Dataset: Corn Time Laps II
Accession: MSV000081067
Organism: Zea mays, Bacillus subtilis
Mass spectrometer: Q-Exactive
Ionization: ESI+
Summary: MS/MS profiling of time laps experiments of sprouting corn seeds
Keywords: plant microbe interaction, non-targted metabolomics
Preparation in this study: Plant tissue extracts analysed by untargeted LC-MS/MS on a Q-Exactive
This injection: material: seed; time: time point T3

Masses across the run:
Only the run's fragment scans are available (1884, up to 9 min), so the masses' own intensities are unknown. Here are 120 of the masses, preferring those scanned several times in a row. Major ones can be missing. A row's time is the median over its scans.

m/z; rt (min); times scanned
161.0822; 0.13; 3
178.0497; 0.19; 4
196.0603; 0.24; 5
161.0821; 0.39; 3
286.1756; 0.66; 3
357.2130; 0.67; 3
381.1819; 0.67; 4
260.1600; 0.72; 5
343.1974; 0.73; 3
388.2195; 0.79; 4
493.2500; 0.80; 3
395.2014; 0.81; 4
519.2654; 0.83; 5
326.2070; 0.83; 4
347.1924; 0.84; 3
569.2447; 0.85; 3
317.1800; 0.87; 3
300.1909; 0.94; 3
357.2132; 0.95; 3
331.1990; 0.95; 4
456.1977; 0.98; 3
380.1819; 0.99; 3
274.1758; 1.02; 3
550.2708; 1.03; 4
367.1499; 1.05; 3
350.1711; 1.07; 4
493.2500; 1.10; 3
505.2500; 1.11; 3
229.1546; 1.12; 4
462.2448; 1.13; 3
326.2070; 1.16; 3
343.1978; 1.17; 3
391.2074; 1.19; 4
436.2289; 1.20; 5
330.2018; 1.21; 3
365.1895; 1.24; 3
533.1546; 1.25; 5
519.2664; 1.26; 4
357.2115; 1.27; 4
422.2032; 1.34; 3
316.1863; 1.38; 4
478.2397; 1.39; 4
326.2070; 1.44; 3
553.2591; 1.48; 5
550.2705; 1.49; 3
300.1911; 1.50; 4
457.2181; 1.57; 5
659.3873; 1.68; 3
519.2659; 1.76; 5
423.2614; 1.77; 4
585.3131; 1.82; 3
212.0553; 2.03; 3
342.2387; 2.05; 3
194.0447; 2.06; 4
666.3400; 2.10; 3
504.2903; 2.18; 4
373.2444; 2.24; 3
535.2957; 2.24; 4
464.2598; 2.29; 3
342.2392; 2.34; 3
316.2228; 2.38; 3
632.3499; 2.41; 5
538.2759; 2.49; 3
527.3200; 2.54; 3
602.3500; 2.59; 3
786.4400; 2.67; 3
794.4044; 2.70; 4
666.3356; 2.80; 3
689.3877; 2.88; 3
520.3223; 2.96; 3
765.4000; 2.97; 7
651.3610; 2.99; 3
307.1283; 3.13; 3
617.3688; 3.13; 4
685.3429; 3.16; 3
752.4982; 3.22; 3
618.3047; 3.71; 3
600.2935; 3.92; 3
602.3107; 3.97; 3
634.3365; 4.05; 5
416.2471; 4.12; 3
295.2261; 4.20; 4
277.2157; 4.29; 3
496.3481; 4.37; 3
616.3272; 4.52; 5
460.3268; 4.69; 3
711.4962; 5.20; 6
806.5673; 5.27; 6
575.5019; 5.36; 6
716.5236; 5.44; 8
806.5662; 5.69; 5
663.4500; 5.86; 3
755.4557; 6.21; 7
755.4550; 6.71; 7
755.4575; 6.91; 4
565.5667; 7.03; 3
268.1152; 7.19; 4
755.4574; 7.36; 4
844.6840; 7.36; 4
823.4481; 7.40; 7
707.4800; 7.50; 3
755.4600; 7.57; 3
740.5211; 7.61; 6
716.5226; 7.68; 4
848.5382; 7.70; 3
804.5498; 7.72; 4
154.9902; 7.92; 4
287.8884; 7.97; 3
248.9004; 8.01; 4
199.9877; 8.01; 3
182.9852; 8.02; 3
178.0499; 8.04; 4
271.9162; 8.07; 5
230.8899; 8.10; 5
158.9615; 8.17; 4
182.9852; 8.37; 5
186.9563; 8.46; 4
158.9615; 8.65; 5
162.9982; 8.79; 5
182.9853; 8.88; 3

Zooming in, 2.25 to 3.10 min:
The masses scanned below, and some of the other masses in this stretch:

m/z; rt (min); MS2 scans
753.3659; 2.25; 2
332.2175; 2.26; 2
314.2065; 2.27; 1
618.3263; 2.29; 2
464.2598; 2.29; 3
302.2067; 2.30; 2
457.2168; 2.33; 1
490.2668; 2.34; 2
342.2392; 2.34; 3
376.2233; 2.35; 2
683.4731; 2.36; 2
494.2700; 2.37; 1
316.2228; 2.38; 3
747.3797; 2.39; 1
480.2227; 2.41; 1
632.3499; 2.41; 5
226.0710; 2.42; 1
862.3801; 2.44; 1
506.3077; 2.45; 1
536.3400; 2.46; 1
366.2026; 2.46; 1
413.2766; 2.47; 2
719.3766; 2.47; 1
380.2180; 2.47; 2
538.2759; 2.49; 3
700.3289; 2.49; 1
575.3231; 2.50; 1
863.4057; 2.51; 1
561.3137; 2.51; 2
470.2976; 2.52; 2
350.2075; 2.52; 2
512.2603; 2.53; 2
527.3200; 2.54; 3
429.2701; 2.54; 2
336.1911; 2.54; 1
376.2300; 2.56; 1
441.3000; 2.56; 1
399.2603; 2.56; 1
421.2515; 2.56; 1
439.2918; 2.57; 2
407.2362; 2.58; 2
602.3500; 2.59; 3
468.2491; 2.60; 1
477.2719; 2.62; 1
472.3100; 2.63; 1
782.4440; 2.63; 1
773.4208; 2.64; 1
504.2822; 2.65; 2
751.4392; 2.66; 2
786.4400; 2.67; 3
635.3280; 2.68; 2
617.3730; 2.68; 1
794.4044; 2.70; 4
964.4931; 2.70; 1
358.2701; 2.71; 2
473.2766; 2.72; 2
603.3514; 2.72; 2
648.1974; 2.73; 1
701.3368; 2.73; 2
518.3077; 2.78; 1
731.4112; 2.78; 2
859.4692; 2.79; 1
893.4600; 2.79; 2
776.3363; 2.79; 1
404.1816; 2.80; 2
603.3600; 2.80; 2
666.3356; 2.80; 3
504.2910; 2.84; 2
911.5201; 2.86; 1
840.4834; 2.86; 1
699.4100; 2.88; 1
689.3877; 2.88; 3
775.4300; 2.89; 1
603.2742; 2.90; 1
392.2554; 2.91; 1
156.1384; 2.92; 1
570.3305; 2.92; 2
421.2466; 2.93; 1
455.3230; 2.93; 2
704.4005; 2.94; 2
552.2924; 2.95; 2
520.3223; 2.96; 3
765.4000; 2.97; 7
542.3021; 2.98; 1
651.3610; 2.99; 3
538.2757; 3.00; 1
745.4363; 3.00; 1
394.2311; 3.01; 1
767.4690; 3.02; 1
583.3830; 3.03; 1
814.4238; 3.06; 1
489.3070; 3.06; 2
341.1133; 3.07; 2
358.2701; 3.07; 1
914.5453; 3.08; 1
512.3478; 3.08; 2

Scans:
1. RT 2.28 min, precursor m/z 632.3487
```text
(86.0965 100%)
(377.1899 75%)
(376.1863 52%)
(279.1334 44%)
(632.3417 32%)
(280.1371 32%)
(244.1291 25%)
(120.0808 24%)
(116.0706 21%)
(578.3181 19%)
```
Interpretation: Losses from the precursor: 3 H2O to 578.3181. Fragments with one fitting formula: 120.0808 C8H10N+, 116.0706 C5H10NO2+, 86.0965 C5H12N+. Possible markers: 120.0808 (phenylalanine immonium), 86.0965 (leucine or isoleucine immonium). No formula scored well. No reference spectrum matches.

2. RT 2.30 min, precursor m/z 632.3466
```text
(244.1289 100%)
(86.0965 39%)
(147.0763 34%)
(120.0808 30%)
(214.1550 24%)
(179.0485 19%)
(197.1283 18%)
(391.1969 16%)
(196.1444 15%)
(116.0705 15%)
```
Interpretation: Tentative composition C28H50N5O11+. The call may need more than this one scan. (p = 0.53).
Peaks: 86.0965 = C5H12N+; 116.0705 = C5H10NO2+; 120.0808 = C8H10N+; 147.0763 = C5H11N2O3+; 179.0485 = C13H7O+; 196.1444 = C10H18N3O+; 197.1283 = C10H17N2O2+; 214.1550 = C10H20N3O2+; 244.1289 = C10H18N3O4+; 391.1969 = C18H31O9+

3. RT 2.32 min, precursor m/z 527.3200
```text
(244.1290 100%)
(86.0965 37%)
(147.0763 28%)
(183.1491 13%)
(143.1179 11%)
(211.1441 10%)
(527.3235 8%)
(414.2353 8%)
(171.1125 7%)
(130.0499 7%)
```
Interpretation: Likely formula C24H42N6O7 ([M+H]+, ion C24H43N6O7+). (p = 0.88).
Peaks: 86.0965 = C5H12N+; 130.0499 = C5H8NO3+; 143.1179 = C7H15N2O+; 147.0763 = C5H11N2O3+; 171.1125 = C8H15N2O2+; 183.1491 = C10H19N2O+; 211.1441 = C11H19N2O2+; 244.1290 = C10H18N3O4+; 414.2353 = C18H32N5O6+; 527.3235 = precursor

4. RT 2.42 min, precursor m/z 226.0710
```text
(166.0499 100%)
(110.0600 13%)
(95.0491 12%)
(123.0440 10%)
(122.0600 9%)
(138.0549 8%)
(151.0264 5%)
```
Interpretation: [M+H]+ of C10H11NO5; best candidate, uncertain: HDMBOA, COc1ccc2c(c1)OC(O)C(=O)N2OC. (p = 0.66).
Structure candidates for C10H11NO5 [M+H]+, most likely first: HDMBOA, COc1ccc2c(c1)OC(O)C(=O)N2OC, p=0.66; 4-hydroxy-2,7-dimethoxy-1,4-benzoxazin-3-one, COc1ccc2c(c1)OC(OC)C(=O)N2O, p=0.04; COC(=O)C(=O)Nc1cc(OC)ccc1O (in silico), p=0.03; something else, p=0.27
Peaks: 95.0491 = C6H7O+; 110.0600 = C6H8NO+; 122.0600 = C7H8NO+; 123.0440 = C7H7O2+; 138.0549 = C7H8NO2+ (loss of C3H4O3); 166.0499 = C8H8NO3+ (loss of C2H4O2)

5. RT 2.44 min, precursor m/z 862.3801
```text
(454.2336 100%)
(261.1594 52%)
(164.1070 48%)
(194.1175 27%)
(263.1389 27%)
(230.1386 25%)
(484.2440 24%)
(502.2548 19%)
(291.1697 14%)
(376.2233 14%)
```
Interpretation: No formula scored well. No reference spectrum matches.

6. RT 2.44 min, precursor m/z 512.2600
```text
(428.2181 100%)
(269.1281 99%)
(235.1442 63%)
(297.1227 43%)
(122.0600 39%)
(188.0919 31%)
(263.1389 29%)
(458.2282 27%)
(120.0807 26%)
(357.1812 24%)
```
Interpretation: Likely formula C24H37N3O9 ([M+H]+, ion C24H38N3O9+). This scan alone may not settle the call. (p = 0.78).
Peaks: 120.0807 = C8H10N+; 122.0600 = C7H8NO+; 188.0919 = C8H14NO4+; 235.1442 = C13H19N2O2+; 263.1389 = C14H19N2O3+; 269.1281 = C16H17N2O2+; 297.1227 = C14H19NO6+•; 428.2181 = C23H30N3O5+; 458.2282 = C24H32N3O6+ (loss of 3 H2O)

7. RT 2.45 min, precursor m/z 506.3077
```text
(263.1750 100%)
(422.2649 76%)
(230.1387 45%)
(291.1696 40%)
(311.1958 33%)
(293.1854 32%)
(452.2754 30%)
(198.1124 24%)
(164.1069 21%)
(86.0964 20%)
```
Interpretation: Losses from the precursor: 3 H2O to 452.2754. Fragments with one fitting formula: 86.0964 C5H12N+. Possible markers: 86.0964 (leucine or isoleucine immonium). No formula scored well. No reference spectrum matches.

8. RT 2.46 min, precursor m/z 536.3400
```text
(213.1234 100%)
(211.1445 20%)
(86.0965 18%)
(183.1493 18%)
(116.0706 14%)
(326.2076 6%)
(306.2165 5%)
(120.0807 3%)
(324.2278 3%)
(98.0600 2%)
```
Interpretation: Tentative composition C27H46N5O6+. This scan alone may not settle the call. (p = 0.58).
Peaks: 86.0965 = C5H12N+; 116.0706 = C5H10NO2+; 183.1493 = C10H19N2O+; 211.1445 = C11H19N2O2+; 213.1234 = C10H17N2O3+; 306.2165 = C17H28N3O2+; 326.2076 = C16H28N3O4+

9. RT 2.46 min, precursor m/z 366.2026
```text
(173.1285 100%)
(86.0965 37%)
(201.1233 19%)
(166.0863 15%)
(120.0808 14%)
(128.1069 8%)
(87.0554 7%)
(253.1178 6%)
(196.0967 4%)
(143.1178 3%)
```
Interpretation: [M+H]+ of C18H27N3O5; a weak lead is Ser-Leu-Phe, CC(C)CC(NC(=O)C(N)CO)C(=O)NC(Cc1ccccc1)C(=O)O or something close to it. (p = 0.53).
Structure candidates for C18H27N3O5 [M+H]+, most likely first: Ser-Leu-Phe, CC(C)CC(NC(=O)C(N)CO)C(=O)NC(Cc1ccccc1)C(=O)O, p=0.26; Ser-Ile-Phe, CCC(C)C(NC(=O)C(N)CO)C(=O)NC(Cc1ccccc1)C(=O)O, p=0.07; something else, p=0.67
Peaks: 86.0965 = C5H12N+; 87.0554 = C3H7N2O+; 120.0808 = C8H10N+; 128.1069 = C7H14NO+; 166.0863 = C9H12NO2+; 173.1285 = C8H17N2O2+; 201.1233 = C9H17N2O3+; 253.1178 = C12H17N2O4+

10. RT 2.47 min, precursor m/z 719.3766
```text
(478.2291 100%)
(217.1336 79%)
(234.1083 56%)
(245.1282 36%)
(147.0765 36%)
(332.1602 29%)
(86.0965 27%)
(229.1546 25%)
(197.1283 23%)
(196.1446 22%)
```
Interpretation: Fragments with one fitting formula: 86.0965 C5H12N+. Possible markers: 86.0965 (leucine or isoleucine immonium). Candidate ion formulas, none certain: C37H55N2O12+, score 0.09. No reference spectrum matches.

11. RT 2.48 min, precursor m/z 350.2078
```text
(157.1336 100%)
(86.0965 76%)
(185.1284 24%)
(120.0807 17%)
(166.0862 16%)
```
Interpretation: [M+H]+ of C18H27N3O4; probably Ile-Ala-Phe, CCC(C)C(N)C(=O)NC(C)C(=O)NC(Cc1ccccc1)C(=O)O or a near isomer. (p = 0.73).
Peaks: 86.0965 = C5H12N+; 120.0807 = C8H10N+; 157.1336 = C8H17N2O+; 166.0862 = C9H12NO2+; 185.1284 = C9H17N2O2+

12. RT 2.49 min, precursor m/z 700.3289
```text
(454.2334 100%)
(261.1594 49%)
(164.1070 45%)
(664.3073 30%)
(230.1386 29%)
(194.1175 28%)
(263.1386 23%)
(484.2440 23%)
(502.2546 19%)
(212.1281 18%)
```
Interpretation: Losses from the precursor: 2 H2O to 664.3073. No formula scored well. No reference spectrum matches.

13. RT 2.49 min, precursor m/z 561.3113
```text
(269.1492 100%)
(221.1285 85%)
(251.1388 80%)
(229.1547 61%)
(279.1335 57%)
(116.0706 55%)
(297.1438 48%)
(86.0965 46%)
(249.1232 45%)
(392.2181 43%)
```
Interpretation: Fragments with one fitting formula: 116.0706 C5H10NO2+, 86.0965 C5H12N+. Possible markers: 86.0965 (leucine or isoleucine immonium). No formula scored well. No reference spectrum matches.

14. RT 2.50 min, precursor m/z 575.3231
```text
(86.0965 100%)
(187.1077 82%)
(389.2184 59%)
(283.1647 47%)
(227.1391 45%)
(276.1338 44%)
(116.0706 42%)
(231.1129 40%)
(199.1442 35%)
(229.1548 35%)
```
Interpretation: Fragments with one fitting formula: 116.0706 C5H10NO2+, 86.0965 C5H12N+. Possible markers: 86.0965 (leucine or isoleucine immonium). No formula scored well. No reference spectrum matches.

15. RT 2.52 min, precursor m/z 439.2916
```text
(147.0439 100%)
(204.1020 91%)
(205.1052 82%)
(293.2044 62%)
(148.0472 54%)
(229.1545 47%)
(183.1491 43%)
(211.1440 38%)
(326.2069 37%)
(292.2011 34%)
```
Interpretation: Likely formula C22H38N4O5 ([M+H]+, ion C22H39N4O5+). This scan alone may not settle the call. (p = 0.85).
Peaks: 147.0439 = C9H7O2+; 183.1491 = C10H19N2O+; 204.1020 = C12H14NO2+; 211.1440 = C11H19N2O2+; 229.1545 = C11H21N2O3+; 292.2011 = C16H26N3O2+; 326.2069 = C16H28N3O4+

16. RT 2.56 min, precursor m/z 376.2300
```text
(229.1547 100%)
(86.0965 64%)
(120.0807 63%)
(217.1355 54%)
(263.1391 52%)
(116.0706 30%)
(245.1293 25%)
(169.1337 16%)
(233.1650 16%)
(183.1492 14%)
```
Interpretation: Tentative composition C18H34NO7+. The call may need more than this one scan. Some main peaks are unassigned, so the spectrum may be mixed.

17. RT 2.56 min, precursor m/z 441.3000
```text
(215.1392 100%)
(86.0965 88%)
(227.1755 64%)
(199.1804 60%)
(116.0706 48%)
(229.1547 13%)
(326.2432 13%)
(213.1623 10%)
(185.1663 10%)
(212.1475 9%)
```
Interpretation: Fragments with one fitting formula: 116.0706 C5H10NO2+, 86.0965 C5H12N+. Possible markers: 86.0965 (leucine or isoleucine immonium). No formula scored well. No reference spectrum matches.

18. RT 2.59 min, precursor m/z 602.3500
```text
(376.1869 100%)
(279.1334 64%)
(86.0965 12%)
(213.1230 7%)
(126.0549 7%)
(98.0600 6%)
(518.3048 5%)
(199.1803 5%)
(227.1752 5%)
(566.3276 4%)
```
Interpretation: Tentative composition C28H49N4O10+. The selected precursor is its M+1 isotope peak. (p = 0.52)

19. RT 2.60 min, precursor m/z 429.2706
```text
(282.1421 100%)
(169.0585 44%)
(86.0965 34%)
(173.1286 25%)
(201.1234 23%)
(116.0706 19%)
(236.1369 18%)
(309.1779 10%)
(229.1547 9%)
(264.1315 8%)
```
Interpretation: Likely formula C20H36N4O6 ([M+H]+, ion C20H37N4O6+). (p = 0.91).
Peaks: 86.0965 = C5H12N+; 116.0706 = C5H10NO2+; 173.1286 = C8H17N2O2+; 201.1234 = C9H17N2O3+; 229.1547 = C11H21N2O3+; 309.1779 = C11H25N4O6+

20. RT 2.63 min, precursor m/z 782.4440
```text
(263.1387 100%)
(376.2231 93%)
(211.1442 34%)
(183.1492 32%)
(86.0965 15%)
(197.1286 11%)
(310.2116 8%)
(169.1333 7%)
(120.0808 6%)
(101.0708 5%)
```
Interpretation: Fragments with one fitting formula: 120.0808 C8H10N+, 86.0965 C5H12N+. No formula scored well. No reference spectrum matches.

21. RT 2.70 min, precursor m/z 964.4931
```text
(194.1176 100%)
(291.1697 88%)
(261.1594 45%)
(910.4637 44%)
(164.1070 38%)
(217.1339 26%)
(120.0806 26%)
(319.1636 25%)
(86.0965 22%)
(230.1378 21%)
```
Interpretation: Losses from the precursor: 3 H2O to 910.4637. Fragments with one fitting formula: 120.0806 C8H10N+, 86.0965 C5H12N+. Possible markers: 120.0806 (phenylalanine immonium), 86.0965 (leucine or isoleucine immonium). No formula scored well. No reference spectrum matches.

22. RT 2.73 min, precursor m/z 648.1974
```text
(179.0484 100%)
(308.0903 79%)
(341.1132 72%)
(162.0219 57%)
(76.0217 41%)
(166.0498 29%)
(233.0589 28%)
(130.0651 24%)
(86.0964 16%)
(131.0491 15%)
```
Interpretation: Fragments with one fitting formula: 130.0651 C9H8N+, 86.0964 C5H12N+. Possible markers: 130.0651 (indole methylene), 86.0964 (leucine or isoleucine immonium). No formula scored well. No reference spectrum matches.

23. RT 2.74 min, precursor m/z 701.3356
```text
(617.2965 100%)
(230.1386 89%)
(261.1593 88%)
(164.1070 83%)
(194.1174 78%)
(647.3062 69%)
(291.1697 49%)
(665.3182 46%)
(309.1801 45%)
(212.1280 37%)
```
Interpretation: Losses from the precursor: 2 H2O to 665.3182, 3 H2O to 647.3062. No formula scored well. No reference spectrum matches.

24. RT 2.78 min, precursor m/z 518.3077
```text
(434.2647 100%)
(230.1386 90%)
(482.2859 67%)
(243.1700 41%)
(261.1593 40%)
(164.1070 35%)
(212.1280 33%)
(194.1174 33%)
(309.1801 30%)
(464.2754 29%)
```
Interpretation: Losses from the precursor: 2 H2O to 482.2859, 3 H2O to 464.2754. Candidate ion formulas, none certain: C24H44N3O9+, score 0.10. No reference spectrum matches.

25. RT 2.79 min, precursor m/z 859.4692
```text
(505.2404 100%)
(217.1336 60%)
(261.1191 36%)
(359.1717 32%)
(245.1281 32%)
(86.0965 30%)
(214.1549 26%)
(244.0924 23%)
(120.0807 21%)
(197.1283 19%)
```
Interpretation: Likely formula C40H62N10O11 ([M+H]+, ion C40H63N10O11+). (p = 0.84).
Peaks: 86.0965 = C5H12N+; 120.0807 = C8H10N+; 197.1283 = C10H17N2O2+; 214.1549 = C10H20N3O2+; 217.1336 = C13H17N2O+; 245.1281 = C14H17N2O2+

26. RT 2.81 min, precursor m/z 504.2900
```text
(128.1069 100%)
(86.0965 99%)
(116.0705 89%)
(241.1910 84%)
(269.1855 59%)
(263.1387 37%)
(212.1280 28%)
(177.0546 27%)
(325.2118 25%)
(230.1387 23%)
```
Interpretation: Likely formula C23H41N3O9 ([M+H]+, ion C23H42N3O9+). (p = 0.79).
Peaks: 86.0965 = C5H12N+; 116.0705 = C5H10NO2+; 128.1069 = C7H14NO+; 177.0546 = C10H9O3+; 212.1280 = C11H18NO3+; 230.1387 = C11H20NO4+; 241.1910 = C13H25N2O2+; 263.1387 = C14H19N2O3+; 269.1855 = C14H25N2O3+; 325.2118 = C17H29N2O4+

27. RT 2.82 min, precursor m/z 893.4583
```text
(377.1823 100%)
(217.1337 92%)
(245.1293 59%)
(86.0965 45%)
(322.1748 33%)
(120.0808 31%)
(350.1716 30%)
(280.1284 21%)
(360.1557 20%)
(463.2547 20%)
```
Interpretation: Fragments with one fitting formula: 120.0808 C8H10N+, 86.0965 C5H12N+. Possible markers: 120.0808 (phenylalanine immonium), 86.0965 (leucine or isoleucine immonium). No formula scored well. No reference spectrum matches.

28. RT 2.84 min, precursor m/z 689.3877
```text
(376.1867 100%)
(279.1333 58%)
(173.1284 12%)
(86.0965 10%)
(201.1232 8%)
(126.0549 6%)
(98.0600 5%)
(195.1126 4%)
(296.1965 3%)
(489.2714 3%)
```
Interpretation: Likely formula C34H52N6O9 ([M+H]+, ion C34H53N6O9+). (p = 0.89).
Peaks: 86.0965 = C5H12N+; 98.0600 = C5H8NO+; 126.0549 = C6H8NO2+; 173.1284 = C8H17N2O2+; 195.1126 = C10H15N2O2+; 201.1232 = C9H17N2O3+; 376.1867 = C19H26N3O5+

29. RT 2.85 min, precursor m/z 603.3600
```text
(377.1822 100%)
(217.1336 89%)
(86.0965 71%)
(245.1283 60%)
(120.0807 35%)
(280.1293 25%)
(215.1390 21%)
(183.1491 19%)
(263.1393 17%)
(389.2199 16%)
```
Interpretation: Fragments with one fitting formula: 120.0807 C8H10N+, 86.0965 C5H12N+. Possible markers: 120.0807 (phenylalanine immonium), 86.0965 (leucine or isoleucine immonium). No formula scored well. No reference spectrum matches.

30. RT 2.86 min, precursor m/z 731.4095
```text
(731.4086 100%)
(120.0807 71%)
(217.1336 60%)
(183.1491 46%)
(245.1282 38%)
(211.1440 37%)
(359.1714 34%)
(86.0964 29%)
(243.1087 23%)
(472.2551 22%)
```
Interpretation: Likely formula C35H54N8O9 ([M+H]+, ion C35H55N8O9+). (p = 0.85).
Structure candidates for C35H54N8O9 [M+H]+, most likely first: CC(C)CC(N)C(=O)N1CCCC1C(=O)NC(Cc1ccccc1)C(=O)NC(CC(N)=O)C(=O)NC(CCC(N)=O)C(=O)NC(CC(C)C)C(=O)O, p=0.16; something else, p=0.84
Peaks: 86.0964 = C5H12N+; 120.0807 = C8H10N+; 183.1491 = C10H19N2O+; 211.1440 = C11H19N2O2+; 217.1336 = C13H17N2O+; 245.1282 = C14H17N2O2+; 731.4086 = precursor

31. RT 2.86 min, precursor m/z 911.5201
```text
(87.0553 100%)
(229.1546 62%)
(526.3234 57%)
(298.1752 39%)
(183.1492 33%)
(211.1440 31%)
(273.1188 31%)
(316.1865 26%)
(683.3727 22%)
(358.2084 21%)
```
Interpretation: Fragments with one fitting formula: 87.0553 C3H7N2O+. No formula scored well. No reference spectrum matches.

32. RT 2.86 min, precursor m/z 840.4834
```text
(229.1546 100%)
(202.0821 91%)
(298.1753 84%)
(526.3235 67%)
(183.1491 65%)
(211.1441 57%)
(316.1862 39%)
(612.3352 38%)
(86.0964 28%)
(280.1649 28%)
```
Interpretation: Likely formula C38H65N9O12 ([M+H]+, ion C38H66N9O12+). (p = 0.81).
Peaks: 86.0964 = C5H12N+; 183.1491 = C10H19N2O+; 211.1441 = C11H19N2O2+; 229.1546 = C11H21N2O3+; 280.1649 = C14H22N3O3+

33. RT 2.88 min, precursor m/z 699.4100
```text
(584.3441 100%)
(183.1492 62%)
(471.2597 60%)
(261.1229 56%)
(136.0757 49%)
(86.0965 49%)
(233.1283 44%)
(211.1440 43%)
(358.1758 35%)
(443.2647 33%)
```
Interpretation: Fragments with one fitting formula: 86.0965 C5H12N+. Possible markers: 86.0965 (leucine or isoleucine immonium). No formula scored well. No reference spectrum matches.

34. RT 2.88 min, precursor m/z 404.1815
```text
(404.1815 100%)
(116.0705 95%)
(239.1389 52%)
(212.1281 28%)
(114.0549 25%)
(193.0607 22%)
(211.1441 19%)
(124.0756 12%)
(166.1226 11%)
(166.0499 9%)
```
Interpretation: Fragments with one fitting formula: 116.0705 C5H10NO2+, 114.0549 C5H8NO2+. Candidate ion formulas, none certain: C20H26N3O6+, score 0.40. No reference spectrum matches.

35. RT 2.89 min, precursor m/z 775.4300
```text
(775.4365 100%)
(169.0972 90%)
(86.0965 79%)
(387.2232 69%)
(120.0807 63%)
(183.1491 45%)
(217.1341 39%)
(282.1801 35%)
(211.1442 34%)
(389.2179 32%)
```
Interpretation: Fragments with one fitting formula: 120.0807 C8H10N+, 86.0965 C5H12N+. Possible markers: 120.0807 (phenylalanine immonium), 86.0965 (leucine or isoleucine immonium). No formula scored well. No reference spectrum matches.

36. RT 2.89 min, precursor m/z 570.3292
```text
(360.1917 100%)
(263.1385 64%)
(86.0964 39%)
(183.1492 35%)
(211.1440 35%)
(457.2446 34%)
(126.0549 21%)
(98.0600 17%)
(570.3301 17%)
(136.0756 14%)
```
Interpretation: Likely formula C30H43N5O6 ([M+H]+, ion C30H44N5O6+). (p = 0.89). Likely class: Polypeptides.
Peaks: 86.0964 = C5H12N+; 98.0600 = C5H8NO+; 126.0549 = C6H8NO2+; 136.0756 = C8H10NO+; 183.1492 = C10H19N2O+; 211.1440 = C11H19N2O2+; 263.1385 = C14H19N2O3+; 360.1917 = C19H26N3O4+; 457.2446 = C24H33N4O5+; 570.3301 = precursor

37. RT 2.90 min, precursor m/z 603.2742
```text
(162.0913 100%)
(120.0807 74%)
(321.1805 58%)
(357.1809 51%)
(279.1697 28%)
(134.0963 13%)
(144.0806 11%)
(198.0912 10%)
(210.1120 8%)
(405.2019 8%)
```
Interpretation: Tentative composition C27H43N2O13+. (p = 0.59).
Peaks: 120.0807 = C8H10N+; 134.0963 = C9H12N+; 144.0806 = C10H10N+; 162.0913 = C10H12NO+; 198.0912 = C13H12NO+; 210.1120 = C11H16NO3+; 279.1697 = C15H23N2O3+; 321.1805 = C17H25N2O4+; 405.2019 = C21H29N2O6+

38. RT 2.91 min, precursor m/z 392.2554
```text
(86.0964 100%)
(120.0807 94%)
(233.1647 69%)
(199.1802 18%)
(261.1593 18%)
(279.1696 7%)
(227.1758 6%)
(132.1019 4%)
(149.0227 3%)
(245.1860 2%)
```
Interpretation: Likely formula C21H33N3O4 ([M+H]+, ion C21H34N3O4+). This scan alone may not settle the call. (p = 0.75).
Structure candidates for C21H33N3O4 [M+H]+, most likely first: Leu-Leu-Phe, CC(C)CC(N)C(=O)NC(CC(C)C)C(=O)NC(Cc1ccccc1)C(=O)O, p=0.15; Ile-Leu-Phe, CCC(C)C(N)C(=O)NC(CC(C)C)C(=O)NC(Cc1ccccc1)C(=O)O, p=0.04; Leu-Ile-Phe, CCC(C)C(NC(=O)C(N)CC(C)C)C(=O)NC(Cc1ccccc1)C(=O)O, p=0.03; Ile-Ile-Phe, CCC(C)C(N)C(=O)NC(C(=O)NC(Cc1ccccc1)C(=O)O)C(C)CC, p=0.03; something else, p=0.75
Peaks: 86.0964 = C5H12N+; 120.0807 = C8H10N+; 199.1802 = C11H23N2O+; 227.1758 = C12H23N2O2+; 233.1647 = C14H21N2O+; 261.1593 = C15H21N2O2+; 279.1696 = C15H23N2O3+

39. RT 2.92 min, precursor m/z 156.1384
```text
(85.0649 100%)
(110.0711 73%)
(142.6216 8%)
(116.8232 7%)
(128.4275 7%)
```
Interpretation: Ion formula C9H18NO+; adduct and structure open. (p = 0.99).
Peaks: 85.0649 = C5H9O+ (loss of C4H9N)

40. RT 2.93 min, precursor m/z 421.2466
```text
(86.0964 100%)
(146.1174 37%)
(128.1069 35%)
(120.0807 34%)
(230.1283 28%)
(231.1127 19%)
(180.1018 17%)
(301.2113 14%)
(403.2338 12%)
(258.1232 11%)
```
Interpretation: Likely formula C21H32N4O5 ([M+H]+, ion C21H33N4O5+). This scan alone may not settle the call. (p = 0.75).
Peaks: 86.0964 = C5H12N+; 120.0807 = C8H10N+; 128.1069 = C7H14NO+; 146.1174 = C7H16NO2+; 180.1018 = C10H14NO2+; 230.1283 = C13H16N3O+; 231.1127 = C13H15N2O2+; 258.1232 = C14H16N3O2+; 301.2113 = C15H29N2O4+; 403.2338 = C21H31N4O4+ (loss of H2O)

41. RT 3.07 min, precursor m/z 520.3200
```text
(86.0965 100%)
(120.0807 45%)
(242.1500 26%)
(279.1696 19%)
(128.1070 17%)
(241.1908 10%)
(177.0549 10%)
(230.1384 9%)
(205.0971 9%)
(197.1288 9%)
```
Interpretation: Fragments with one fitting formula: 120.0807 C8H10N+, 86.0965 C5H12N+. Possible markers: 120.0807 (phenylalanine immonium), 86.0965 (leucine or isoleucine immonium). Candidate ion formulas, none certain: C28H46N3O4S+, score 0.10. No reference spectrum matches.

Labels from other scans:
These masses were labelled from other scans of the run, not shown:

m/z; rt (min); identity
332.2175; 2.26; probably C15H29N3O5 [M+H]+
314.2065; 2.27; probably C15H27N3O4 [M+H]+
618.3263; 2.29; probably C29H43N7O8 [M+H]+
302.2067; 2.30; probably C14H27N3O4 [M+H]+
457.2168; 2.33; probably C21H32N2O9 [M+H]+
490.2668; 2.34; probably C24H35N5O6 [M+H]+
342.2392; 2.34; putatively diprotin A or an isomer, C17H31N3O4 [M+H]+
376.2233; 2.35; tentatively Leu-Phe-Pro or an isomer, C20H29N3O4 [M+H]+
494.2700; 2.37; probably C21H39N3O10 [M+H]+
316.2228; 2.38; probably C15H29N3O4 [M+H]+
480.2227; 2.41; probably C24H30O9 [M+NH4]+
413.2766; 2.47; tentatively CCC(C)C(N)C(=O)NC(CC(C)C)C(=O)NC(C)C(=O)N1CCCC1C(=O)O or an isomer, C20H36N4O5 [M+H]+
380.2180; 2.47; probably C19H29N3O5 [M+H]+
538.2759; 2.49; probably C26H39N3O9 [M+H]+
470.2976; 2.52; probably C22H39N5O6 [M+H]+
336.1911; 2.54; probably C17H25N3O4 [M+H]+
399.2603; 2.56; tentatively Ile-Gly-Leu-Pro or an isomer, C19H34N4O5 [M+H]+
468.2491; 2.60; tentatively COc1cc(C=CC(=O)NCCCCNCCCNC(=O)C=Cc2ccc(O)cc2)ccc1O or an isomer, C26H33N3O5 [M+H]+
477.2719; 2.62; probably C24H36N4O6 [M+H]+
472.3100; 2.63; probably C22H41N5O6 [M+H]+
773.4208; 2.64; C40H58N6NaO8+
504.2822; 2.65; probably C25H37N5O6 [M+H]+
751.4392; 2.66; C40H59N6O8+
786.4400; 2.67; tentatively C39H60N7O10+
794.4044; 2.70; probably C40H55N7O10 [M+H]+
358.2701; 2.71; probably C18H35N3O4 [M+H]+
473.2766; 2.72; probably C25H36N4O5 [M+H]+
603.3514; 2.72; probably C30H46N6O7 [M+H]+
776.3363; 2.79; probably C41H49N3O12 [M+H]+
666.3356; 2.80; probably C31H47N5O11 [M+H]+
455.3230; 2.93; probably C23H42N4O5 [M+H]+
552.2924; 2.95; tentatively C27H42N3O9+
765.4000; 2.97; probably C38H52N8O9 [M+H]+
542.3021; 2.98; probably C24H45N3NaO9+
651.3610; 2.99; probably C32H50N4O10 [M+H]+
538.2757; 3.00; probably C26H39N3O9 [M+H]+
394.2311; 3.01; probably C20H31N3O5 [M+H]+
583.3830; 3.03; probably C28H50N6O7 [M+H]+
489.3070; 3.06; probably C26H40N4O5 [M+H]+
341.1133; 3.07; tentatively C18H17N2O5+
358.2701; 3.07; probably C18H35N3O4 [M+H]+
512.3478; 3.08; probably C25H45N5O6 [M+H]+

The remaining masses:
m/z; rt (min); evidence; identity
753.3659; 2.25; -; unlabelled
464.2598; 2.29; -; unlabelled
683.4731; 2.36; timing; probably [2M+H]+ of the molecule that gives 342.2392 (putatively diprotin A or an isomer)
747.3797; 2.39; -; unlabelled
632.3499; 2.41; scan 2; tentatively C28H50N5O11+
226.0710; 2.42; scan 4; tentatively HDMBOA, C10H11NO5 [M+H]+
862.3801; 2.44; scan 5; unlabelled
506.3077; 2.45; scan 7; unlabelled
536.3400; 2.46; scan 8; tentatively C27H46N5O6+
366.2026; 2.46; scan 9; tentatively Ser-Leu-Phe or an isomer, C18H27N3O5 [M+H]+
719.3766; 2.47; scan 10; unlabelled
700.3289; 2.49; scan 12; unlabelled
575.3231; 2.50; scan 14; unlabelled
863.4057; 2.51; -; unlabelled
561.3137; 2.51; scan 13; unlabelled
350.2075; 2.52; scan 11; likely Ile-Ala-Phe or an isomer, C18H27N3O4 [M+H]+
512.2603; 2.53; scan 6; probably C24H37N3O9 [M+H]+
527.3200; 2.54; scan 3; probably C24H42N6O7 [M+H]+
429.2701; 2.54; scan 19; probably C20H36N4O6 [M+H]+
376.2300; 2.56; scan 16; tentatively C18H34NO7+ (the spectrum may be mixed)
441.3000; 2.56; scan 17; unlabelled
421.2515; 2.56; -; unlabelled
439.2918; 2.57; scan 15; probably C22H38N4O5 [M+H]+
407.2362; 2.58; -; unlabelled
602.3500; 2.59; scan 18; perhaps an isotope peak of C28H49N4O10+
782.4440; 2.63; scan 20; unlabelled
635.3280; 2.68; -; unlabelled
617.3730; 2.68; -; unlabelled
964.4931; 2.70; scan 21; unlabelled
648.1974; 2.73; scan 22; unlabelled
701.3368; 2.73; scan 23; unlabelled
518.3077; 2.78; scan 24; unlabelled
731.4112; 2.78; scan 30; probably C35H54N8O9 [M+H]+
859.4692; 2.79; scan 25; probably C40H62N10O11 [M+H]+
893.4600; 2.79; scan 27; unlabelled
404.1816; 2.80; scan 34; unlabelled
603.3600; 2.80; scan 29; unlabelled
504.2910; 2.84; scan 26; probably C23H41N3O9 [M+H]+
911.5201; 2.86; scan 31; unlabelled
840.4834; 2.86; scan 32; probably C38H65N9O12 [M+H]+
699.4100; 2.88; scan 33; unlabelled
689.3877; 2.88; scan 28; probably C34H52N6O9 [M+H]+
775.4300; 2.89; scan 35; unlabelled
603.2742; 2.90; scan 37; tentatively C27H43N2O13+
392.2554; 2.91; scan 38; probably C21H33N3O4 [M+H]+
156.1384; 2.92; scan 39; C9H18NO+
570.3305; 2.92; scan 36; probably C30H43N5O6 [M+H]+
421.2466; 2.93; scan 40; probably C21H32N4O5 [M+H]+
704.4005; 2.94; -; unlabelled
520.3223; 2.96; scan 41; unlabelled
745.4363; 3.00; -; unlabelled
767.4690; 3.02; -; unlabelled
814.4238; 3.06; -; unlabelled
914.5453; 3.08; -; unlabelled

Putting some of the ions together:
- At 2.34 min, 2 masses probably come from one molecule, putatively diprotin A or an isomer (C17H31N3O4): 342.2392 [M+H]+ and 683.4731 [2M+H]+.